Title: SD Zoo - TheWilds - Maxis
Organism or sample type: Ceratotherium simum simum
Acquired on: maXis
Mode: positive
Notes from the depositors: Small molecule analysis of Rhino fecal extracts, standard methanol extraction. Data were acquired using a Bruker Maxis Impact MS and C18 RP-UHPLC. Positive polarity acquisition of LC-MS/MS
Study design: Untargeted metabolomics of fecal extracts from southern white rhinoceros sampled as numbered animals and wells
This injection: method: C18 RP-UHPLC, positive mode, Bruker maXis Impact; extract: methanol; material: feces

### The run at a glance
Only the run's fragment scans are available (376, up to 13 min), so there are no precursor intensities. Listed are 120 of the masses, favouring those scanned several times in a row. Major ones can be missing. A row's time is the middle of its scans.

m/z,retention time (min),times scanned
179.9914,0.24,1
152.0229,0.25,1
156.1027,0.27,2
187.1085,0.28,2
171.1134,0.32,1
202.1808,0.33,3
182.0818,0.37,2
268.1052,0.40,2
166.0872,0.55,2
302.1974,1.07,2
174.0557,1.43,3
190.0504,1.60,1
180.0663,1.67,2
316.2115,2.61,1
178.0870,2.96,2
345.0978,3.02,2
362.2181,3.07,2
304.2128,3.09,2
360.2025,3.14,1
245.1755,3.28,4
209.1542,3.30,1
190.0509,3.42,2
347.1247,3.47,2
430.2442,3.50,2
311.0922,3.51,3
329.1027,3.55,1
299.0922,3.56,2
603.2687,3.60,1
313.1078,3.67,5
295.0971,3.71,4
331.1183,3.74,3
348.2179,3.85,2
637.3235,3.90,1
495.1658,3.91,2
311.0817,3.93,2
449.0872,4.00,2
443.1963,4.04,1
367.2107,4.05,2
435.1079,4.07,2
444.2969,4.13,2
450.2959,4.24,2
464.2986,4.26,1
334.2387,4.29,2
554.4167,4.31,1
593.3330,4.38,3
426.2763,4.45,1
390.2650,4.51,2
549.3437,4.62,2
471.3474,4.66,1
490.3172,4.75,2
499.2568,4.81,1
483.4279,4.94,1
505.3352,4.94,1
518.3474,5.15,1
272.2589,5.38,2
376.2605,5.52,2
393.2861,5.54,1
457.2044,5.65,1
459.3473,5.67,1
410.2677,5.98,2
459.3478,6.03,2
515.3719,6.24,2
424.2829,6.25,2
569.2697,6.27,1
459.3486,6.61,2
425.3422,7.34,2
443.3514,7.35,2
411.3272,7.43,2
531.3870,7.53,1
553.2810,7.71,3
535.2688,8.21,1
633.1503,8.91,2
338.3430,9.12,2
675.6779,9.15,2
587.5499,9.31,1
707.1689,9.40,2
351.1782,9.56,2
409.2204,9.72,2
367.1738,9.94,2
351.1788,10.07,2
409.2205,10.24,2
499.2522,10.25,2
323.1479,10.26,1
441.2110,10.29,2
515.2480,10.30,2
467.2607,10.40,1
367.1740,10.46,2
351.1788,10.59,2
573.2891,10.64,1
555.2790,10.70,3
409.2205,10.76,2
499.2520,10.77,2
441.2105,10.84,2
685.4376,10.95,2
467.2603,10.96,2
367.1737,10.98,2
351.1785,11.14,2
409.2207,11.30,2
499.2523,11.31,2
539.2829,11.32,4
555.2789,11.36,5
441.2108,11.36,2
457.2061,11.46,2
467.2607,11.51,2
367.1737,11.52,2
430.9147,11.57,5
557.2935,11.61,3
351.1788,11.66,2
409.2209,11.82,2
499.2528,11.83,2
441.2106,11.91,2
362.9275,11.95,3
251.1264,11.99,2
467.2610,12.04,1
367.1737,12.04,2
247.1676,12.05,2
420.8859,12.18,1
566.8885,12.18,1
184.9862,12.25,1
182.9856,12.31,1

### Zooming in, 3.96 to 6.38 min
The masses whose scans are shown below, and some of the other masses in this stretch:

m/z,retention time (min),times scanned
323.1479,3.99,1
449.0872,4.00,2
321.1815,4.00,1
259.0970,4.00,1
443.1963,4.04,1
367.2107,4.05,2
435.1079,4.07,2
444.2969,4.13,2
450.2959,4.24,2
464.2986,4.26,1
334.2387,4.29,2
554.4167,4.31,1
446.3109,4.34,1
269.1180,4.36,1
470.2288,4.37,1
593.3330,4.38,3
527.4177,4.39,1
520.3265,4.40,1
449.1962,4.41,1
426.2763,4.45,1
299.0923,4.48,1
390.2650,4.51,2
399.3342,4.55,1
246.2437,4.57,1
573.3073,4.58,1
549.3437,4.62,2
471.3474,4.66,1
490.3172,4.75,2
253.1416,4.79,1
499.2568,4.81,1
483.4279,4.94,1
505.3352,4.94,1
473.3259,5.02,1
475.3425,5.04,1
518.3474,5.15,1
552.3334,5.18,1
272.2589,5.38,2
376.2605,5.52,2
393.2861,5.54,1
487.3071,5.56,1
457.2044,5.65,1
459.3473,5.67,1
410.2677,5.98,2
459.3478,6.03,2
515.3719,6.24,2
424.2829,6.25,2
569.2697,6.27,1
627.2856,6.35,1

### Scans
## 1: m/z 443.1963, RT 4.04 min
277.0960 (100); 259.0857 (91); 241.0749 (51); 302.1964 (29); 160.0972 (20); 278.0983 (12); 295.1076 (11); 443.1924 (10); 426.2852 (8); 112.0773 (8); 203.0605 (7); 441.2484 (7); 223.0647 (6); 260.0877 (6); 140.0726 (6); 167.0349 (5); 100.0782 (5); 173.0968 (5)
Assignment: Low-mass fragments fit 140.0726 C7H10NO2+, 112.0773 C6H10NO+.

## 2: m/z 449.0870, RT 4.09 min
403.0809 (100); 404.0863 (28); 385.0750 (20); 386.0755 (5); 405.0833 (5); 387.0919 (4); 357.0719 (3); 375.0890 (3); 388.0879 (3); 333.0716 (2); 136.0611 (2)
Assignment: Ion formula probably C24H17O9+. A better scan would help confirm this.

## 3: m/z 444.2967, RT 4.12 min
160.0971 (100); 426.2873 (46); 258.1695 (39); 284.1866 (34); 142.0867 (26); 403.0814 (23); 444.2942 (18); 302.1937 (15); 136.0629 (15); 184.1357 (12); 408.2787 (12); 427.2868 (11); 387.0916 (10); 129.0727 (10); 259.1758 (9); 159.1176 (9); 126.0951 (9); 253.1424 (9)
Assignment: Ion formula probably C23H42NO7+.
Peak formulas, by exact mass: 142.0867 C7H12NO2+; 159.1176 C12H15+; 160.0971 C7H14NO3+; 184.1357 C10H18NO2+; 284.1866 C15H26NO4+; 408.2787 C23H38NO5+; 426.2873 C23H40NO6+; 444.2942 C23H42NO7+ precursor
Chance of each structure for C23H38O7 [M+NH4]+: Prostaglandin D2-1-glyceryl ester, CCCCCC(O)C=CC1C(=O)CC(O)C1CC=CCCCC(=O)OCC(O)CO (5%); 2-glyceryl-prostaglandin D2, CCCCCC(O)C=CC1C(=O)CC(O)C1CC=CCCCC(=O)OC(CO)CO (5%); something else (90%)

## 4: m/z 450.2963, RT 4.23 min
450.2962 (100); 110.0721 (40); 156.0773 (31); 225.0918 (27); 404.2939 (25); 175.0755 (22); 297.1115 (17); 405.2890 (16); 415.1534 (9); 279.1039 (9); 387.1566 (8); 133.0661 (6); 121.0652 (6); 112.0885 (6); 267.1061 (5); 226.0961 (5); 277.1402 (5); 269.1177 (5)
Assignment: Ion formula probably C24H40N3O5+. A better scan would help confirm this.
Peak formulas, by exact mass: 110.0721 C5H8N3+; 112.0885 C5H10N3+; 121.0652 C8H9O+; 133.0661 C9H9O+; 156.0773 C6H10N3O2+; 225.0918 C15H13O2+; 404.2939 C23H38N3O3+; 450.2962 C24H40N3O5+ precursor

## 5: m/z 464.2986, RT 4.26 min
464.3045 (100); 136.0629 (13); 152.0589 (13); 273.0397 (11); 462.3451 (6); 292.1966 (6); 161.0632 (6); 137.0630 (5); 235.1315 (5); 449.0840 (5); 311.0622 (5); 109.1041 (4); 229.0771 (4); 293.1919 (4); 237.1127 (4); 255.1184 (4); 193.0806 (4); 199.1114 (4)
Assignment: Not annotated.

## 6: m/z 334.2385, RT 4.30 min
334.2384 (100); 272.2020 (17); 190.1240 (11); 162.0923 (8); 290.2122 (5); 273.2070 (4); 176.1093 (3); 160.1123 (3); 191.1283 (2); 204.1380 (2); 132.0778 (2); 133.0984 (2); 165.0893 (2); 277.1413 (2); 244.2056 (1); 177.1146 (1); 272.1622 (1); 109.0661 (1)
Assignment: Ion C20H32NO3+, likely [M+H]+ of C20H31NO3; structure open.
Peak formulas, by exact mass: 109.0661 C7H9O+; 160.1123 C11H14N+; 162.0923 C10H12NO+; 176.1093 C11H14NO+; 190.1240 C12H16NO+; 272.2020 C18H26NO+; 290.2122 C18H28NO2+; 334.2384 C20H32NO3+ precursor

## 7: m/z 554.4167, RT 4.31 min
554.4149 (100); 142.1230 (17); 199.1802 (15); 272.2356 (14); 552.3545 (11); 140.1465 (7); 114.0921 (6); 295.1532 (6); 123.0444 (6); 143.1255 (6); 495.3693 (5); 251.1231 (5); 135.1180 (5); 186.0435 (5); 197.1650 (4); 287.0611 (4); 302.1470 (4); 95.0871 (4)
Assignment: Low-mass fragments fit 135.1180 C10H15+, 95.0871 C7H11+.

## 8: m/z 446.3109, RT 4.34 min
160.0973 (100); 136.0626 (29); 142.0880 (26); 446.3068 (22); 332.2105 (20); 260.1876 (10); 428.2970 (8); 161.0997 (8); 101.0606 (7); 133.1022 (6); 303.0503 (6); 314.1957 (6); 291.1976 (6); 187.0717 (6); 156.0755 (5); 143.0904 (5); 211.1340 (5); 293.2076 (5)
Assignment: Low-mass fragments fit 142.0880 C7H12NO2+, 133.1022 C10H13+.

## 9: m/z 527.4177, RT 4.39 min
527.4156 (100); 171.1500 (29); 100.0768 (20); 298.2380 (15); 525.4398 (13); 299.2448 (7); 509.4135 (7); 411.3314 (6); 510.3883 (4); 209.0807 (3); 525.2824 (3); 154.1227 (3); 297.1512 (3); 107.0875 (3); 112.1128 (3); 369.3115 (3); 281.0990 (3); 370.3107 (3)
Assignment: Low-mass fragments fit 112.1128 C7H14N+, 100.0768 C5H10NO+. Formula candidates: C28H55N4O5+, score 0.48.

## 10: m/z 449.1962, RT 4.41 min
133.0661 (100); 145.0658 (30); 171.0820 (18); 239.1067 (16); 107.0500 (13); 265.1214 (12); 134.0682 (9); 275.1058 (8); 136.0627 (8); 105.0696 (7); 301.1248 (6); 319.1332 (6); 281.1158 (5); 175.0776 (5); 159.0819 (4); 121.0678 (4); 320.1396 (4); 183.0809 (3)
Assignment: Ion C27H29O6+, likely [M+H]+ of C27H28O6; structure open.
Peak formulas, by exact mass: 105.0696 C8H9+; 107.0500 C7H7O+; 133.0661 C9H9O+; 145.0658 C10H9O+; 159.0819 C11H11O+; 171.0820 C12H11O+; 175.0776 C11H11O2+; 301.1248 C21H17O2+; 319.1332 C21H19O3+

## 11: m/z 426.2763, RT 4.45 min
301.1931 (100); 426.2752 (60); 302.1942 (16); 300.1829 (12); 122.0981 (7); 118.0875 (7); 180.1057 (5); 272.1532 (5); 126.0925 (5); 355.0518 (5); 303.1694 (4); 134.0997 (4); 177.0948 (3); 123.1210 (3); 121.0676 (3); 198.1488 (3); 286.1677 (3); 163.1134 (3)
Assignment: Low-mass fragments fit 122.0981 C8H12N+, 118.0875 C5H12NO2+.

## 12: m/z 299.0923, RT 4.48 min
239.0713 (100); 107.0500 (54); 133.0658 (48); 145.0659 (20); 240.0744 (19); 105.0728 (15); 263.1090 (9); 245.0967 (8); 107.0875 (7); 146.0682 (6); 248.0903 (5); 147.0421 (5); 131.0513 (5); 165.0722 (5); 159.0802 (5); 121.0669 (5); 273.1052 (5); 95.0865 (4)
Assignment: Ion C17H15O5+, likely [M+H]+ of C17H14O5; structure open. A better scan would help confirm this.
Peak formulas, by exact mass: 107.0500 C7H7O+; 133.0658 C9H9O+; 145.0659 C10H9O+; 165.0722 C13H9+; 239.0713 C15H11O3+

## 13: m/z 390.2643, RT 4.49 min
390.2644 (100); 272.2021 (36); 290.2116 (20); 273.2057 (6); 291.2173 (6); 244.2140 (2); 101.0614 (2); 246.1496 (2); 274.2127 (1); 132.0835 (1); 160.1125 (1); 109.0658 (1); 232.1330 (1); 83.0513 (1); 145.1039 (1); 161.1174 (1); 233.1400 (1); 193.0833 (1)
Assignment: Ion formula probably C23H36NO4+. A better scan would help confirm this.
Peak formulas, by exact mass: 101.0614 C5H9O2+; 246.1496 C15H20NO2+; 272.2021 C18H26NO+; 290.2116 C18H28NO2+; 390.2644 C23H36NO4+ precursor

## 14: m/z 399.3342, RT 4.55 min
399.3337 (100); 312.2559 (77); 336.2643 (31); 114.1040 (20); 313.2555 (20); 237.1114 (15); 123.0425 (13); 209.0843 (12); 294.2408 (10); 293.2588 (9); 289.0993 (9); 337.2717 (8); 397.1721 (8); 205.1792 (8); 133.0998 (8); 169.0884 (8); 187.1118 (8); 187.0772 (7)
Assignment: Ion formula probably C21H43N4O3+. A better scan would help confirm this.
Peak formulas, by exact mass: 114.1040 C5H12N3+; 187.0772 C12H11O2+; 293.2588 C13H33N4O3+; 312.2559 C18H34NO3+; 313.2555 C20H31N3+•; 399.3337 C21H43N4O3+ precursor

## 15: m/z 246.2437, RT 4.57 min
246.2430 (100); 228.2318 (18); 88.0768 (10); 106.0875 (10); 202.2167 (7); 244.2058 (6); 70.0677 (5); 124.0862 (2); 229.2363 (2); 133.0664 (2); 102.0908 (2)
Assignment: Ion formula C14H32NO2+; adduct and structure open. A better scan would help confirm this.

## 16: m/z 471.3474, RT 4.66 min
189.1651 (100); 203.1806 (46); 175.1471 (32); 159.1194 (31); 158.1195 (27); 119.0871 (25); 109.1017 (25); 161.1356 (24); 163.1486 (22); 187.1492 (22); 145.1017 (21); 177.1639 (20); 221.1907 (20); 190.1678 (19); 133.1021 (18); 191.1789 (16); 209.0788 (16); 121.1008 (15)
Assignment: Ion C30H47O4+, likely [M+H]+ of C30H46O4; structure open. Likely class: Prenol lipids.
Peak formulas, by exact mass: 109.1017 C8H13+; 119.0871 C9H11+; 133.1021 C10H13+; 145.1017 C11H13+; 163.1486 C12H19+; 177.1639 C13H21+; 187.1492 C14H19+; 189.1651 C14H21+; 203.1806 C15H23+; 221.1907 C15H25O+

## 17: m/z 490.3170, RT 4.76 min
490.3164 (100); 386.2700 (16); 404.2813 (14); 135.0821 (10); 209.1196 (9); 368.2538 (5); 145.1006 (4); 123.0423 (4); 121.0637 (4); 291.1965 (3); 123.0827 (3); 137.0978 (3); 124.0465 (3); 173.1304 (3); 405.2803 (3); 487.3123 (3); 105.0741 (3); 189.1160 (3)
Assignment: Ion formula probably C28H44NO6+. A better scan would help confirm this.
Peak formulas, by exact mass: 135.0821 C9H11O+; 137.0978 C9H13O+; 189.1160 C12H15NO+•; 209.1196 C12H17O3+; 291.1965 C18H27O3+; 386.2700 C24H36NO3+; 404.2813 C24H38NO4+; 490.3164 C28H44NO6+ precursor

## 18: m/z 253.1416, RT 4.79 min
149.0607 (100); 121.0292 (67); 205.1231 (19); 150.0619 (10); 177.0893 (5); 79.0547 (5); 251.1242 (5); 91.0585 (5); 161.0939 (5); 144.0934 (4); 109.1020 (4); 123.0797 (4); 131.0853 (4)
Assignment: Ion formula C12H22NaO4+; adduct and structure open. This ion alone may not settle the call.

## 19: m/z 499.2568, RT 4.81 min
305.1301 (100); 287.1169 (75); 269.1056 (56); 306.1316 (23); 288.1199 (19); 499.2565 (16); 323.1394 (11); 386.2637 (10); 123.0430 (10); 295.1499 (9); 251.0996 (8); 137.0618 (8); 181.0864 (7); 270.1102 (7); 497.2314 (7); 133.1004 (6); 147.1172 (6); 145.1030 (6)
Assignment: Low-mass fragments fit 145.1030 C11H13+.

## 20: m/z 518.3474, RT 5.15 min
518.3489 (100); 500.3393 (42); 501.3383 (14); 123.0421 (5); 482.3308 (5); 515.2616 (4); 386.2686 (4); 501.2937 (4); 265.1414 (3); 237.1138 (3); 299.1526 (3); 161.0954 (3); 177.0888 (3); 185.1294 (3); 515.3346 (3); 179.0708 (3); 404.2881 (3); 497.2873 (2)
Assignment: Ion formula probably C28H49NNaO6+.
Peak formulas, by exact mass: 161.0954 C9H14NaO+; 177.0888 C9H14NaO2+; 179.0708 C10H11O3+; 265.1414 C13H22NaO4+; 299.1526 C15H23O6+; 386.2686 C22H37NNaO3+; 500.3393 C28H47NNaO5+; 518.3489 C28H49NNaO6+ precursor

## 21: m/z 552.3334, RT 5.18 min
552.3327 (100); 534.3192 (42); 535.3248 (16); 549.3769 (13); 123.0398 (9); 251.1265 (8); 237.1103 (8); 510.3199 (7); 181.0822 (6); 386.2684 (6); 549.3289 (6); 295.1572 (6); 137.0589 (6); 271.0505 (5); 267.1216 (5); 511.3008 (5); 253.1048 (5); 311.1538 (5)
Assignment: Ion formula probably C33H46NO6+. A better scan would help confirm this.

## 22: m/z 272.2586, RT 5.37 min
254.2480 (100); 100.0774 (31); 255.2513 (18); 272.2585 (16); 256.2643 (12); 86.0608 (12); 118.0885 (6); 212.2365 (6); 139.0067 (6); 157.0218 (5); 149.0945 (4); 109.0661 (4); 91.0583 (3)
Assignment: Ion C16H34NO2+, likely [M+H]+ of C16H33NO2; structure open.
Peak formulas, by exact mass: 86.0608 C4H8NO+; 100.0774 C5H10NO+; 254.2480 C16H32NO+; 272.2585 C16H34NO2+ precursor
Chance of each structure for C16H33NO2 [M+H]+: CCCCCCCCCCCCN1CCOC(O)C1 (in silico) (11%); something else (89%)

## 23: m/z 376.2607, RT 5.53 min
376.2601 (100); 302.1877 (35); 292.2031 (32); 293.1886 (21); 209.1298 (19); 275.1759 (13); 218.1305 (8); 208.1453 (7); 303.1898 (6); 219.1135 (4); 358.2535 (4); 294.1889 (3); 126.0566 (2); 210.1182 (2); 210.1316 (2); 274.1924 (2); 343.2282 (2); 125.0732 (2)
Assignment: Likely CC(C)(C)C(=O)Nc1cc(NC(=O)C(C)(C)C)cc(NC(=O)C(C)(C)C)c1 (C21H33N3O3, [M+H]+). Likely class: Benzene and substituted derivatives.
Peak formulas, by exact mass: 126.0566 C6H8NO2+; 208.1453 C11H18N3O+; 209.1298 C11H17N2O2+; 218.1305 C12H16N3O+; 219.1135 C12H15N2O2+; 274.1924 C16H24N3O+; 275.1759 C16H23N2O2+ (*c1cc(NC(=O)C(C)(C)C)cc(NC(=O)C(C)(C)C)c1); 292.2031 C16H26N3O2+ (*Nc1cc(NC(=O)C(C)(C)C)cc(NC(=O)C(C)(C)C)c1); 293.1886 C16H25N2O3+; 294.1889 C20H24NO+; 302.1877 C17H24N3O2+; 358.2535 C21H32N3O2+; 376.2601 C21H34N3O3+ precursor
Chance of each structure for C21H33N3O3 [M+H]+: CC(C)(C)C(=O)Nc1cc(NC(=O)C(C)(C)C)cc(NC(=O)C(C)(C)C)c1 (71%); something else (29%)

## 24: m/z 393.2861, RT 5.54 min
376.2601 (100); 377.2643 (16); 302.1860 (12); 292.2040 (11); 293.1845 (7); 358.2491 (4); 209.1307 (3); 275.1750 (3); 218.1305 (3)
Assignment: Appears at about the same time as scan 23, and the two masses fit one molecule, C21H33N3O3, as [M+H]+ there and [M+NH4]+ here. [M+NH4]+ of C21H33N3O3; best candidate, uncertain: CC(C)(C)C(=O)Nc1cc(NC(=O)C(C)(C)C)cc(NC(=O)C(C)(C)C)c1. Likely class: Benzene and substituted derivatives.
Peak formulas, by exact mass: 292.2040 C16H26N3O2+; 358.2491 C21H32N3O2+; 376.2601 C21H34N3O3+
Chance of each structure for C21H33N3O3 [M+NH4]+: CC(C)(C)C(=O)Nc1cc(NC(=O)C(C)(C)C)cc(NC(=O)C(C)(C)C)c1 (67%); N-[3,5-bis(2-methylbutanoylamino)phenyl]-2-methylbutanamide, CCC(C)C(=O)Nc1cc(NC(=O)C(C)CC)cc(NC(=O)C(C)CC)c1 (5%); something else (28%)

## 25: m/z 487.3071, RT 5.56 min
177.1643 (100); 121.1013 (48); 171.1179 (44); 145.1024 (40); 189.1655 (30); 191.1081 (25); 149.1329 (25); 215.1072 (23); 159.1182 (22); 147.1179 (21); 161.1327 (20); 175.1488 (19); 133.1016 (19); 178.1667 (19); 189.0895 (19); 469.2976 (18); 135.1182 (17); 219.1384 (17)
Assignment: Ion formula C29H43O6+; adduct and structure open.
Peak formulas, by exact mass: 121.1013 C9H13+; 133.1016 C10H13+; 135.1182 C10H15+; 145.1024 C11H13+; 147.1179 C11H15+; 149.1329 C11H17+; 159.1182 C12H15+; 161.1327 C12H17+; 171.1179 C13H15+; 175.1488 C13H19+; 177.1643 C13H21+; 189.1655 C14H21+; 191.1081 C12H15O2+; 215.1072 C14H15O2+; 219.1384 C14H19O2+; 469.2976 C29H41O5+

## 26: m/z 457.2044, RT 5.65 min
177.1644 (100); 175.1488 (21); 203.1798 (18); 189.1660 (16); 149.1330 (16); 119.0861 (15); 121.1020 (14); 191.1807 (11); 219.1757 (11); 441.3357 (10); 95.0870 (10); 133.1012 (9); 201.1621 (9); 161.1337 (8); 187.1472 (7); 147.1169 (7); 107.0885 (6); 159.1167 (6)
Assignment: Low-mass fragments fit 161.1337 C12H17+, 149.1330 C11H17+, 121.1020 C9H13+, 119.0861 C9H11+, 95.0870 C7H11+. Formula candidates: C20H34NaO10+, score 0.13.

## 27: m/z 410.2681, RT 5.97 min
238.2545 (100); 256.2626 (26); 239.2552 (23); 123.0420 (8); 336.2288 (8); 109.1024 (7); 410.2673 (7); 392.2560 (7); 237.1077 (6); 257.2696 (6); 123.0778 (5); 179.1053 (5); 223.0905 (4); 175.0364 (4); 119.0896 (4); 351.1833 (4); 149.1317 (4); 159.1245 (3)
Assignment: Likely the lipid LPE O-14:1 (C19H40NO6P, [M+H]+). A better scan would help confirm this.
Peak formulas, by exact mass: 109.1024 C8H13+; 238.2545 C16H32N+; 410.2673 C19H41NO6P+ precursor

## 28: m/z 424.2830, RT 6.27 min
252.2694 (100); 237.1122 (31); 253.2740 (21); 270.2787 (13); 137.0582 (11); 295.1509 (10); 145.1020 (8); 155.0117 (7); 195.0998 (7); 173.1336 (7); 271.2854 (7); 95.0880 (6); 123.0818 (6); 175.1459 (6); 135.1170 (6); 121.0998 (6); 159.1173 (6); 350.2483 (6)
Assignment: A weak lead: LPE O-15:1, C20H42NO6P, [M+H]+.
Peak formulas, by exact mass: 123.0818 C8H11O+; 135.1170 C10H15+; 145.1020 C11H13+; 155.0117 C3H8O5P+; 159.1173 C12H15+; 173.1336 C13H17+; 252.2694 C17H34N+; 350.2483 C17H37NO4P+

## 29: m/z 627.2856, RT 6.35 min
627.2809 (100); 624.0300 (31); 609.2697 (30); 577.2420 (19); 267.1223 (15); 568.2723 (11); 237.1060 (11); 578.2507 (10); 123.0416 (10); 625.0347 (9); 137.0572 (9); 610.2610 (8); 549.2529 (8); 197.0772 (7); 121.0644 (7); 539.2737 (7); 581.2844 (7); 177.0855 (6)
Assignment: Losses from the precursor: NH3 to 610.2610, CH2O2 to 581.2844.

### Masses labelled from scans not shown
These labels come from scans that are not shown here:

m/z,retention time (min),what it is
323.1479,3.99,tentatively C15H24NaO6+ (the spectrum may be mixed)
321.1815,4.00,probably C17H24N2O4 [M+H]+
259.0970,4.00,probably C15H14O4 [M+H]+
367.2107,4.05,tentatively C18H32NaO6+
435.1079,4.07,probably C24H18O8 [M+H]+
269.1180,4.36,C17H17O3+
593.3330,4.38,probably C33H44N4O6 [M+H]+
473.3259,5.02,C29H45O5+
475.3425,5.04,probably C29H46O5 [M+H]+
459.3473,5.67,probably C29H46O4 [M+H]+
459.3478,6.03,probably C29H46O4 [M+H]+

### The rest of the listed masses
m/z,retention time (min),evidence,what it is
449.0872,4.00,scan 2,tentatively C24H17O9+
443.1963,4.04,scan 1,unassigned
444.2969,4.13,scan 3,tentatively C23H42NO7+
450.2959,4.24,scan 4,tentatively C24H40N3O5+
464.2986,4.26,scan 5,unassigned
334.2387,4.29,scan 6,probably C20H31NO3 [M+H]+
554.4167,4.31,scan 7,unassigned
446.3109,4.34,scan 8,unassigned
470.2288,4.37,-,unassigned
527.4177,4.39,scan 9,unassigned
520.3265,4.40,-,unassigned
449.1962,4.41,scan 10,probably C27H28O6 [M+H]+
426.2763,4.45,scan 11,unassigned
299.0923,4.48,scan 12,probably C17H14O5 [M+H]+
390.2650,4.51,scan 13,tentatively C23H36NO4+
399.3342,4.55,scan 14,tentatively C21H43N4O3+
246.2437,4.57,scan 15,probably C14H32NO2+
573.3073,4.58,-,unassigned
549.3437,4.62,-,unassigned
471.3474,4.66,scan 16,probably C30H46O4 [M+H]+
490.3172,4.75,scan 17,tentatively C28H44NO6+
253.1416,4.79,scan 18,probably C12H22NaO4+
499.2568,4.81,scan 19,unassigned
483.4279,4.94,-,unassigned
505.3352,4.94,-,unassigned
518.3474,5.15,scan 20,tentatively C28H49NNaO6+
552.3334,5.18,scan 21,tentatively C33H46NO6+
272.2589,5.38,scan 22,probably C16H33NO2 [M+H]+
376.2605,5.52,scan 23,"likely CC(C)(C)C(=O)Nc1cc(NC(=O)C(C)(C)C)cc(NC(=O)C(C)(C)C)c1, C21H33N3O3 [M+H]+, usually a lab contaminant"
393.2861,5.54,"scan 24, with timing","probably [M+NH4]+ of the molecule that gives 376.2605 (C21H33N3O3), usually a lab contaminant"
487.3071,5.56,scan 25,C29H43O6+
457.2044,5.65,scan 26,unassigned
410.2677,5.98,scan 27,"likely LPE O-14:1, C19H40NO6P [M+H]+"
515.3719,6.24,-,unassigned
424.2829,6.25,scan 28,"tentatively LPE O-15:1, C20H42NO6P [M+H]+"
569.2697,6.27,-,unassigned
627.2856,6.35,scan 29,unassigned

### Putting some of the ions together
- At 5.52 min, 2 masses probably come from one molecule, likely CC(C)(C)C(=O)Nc1cc(NC(=O)C(C)(C)C)cc(NC(=O)C(C)(C)C)c1 (C21H33N3O3), usually a lab contaminant: 376.2605 [M+H]+ and 393.2861 [M+NH4]+.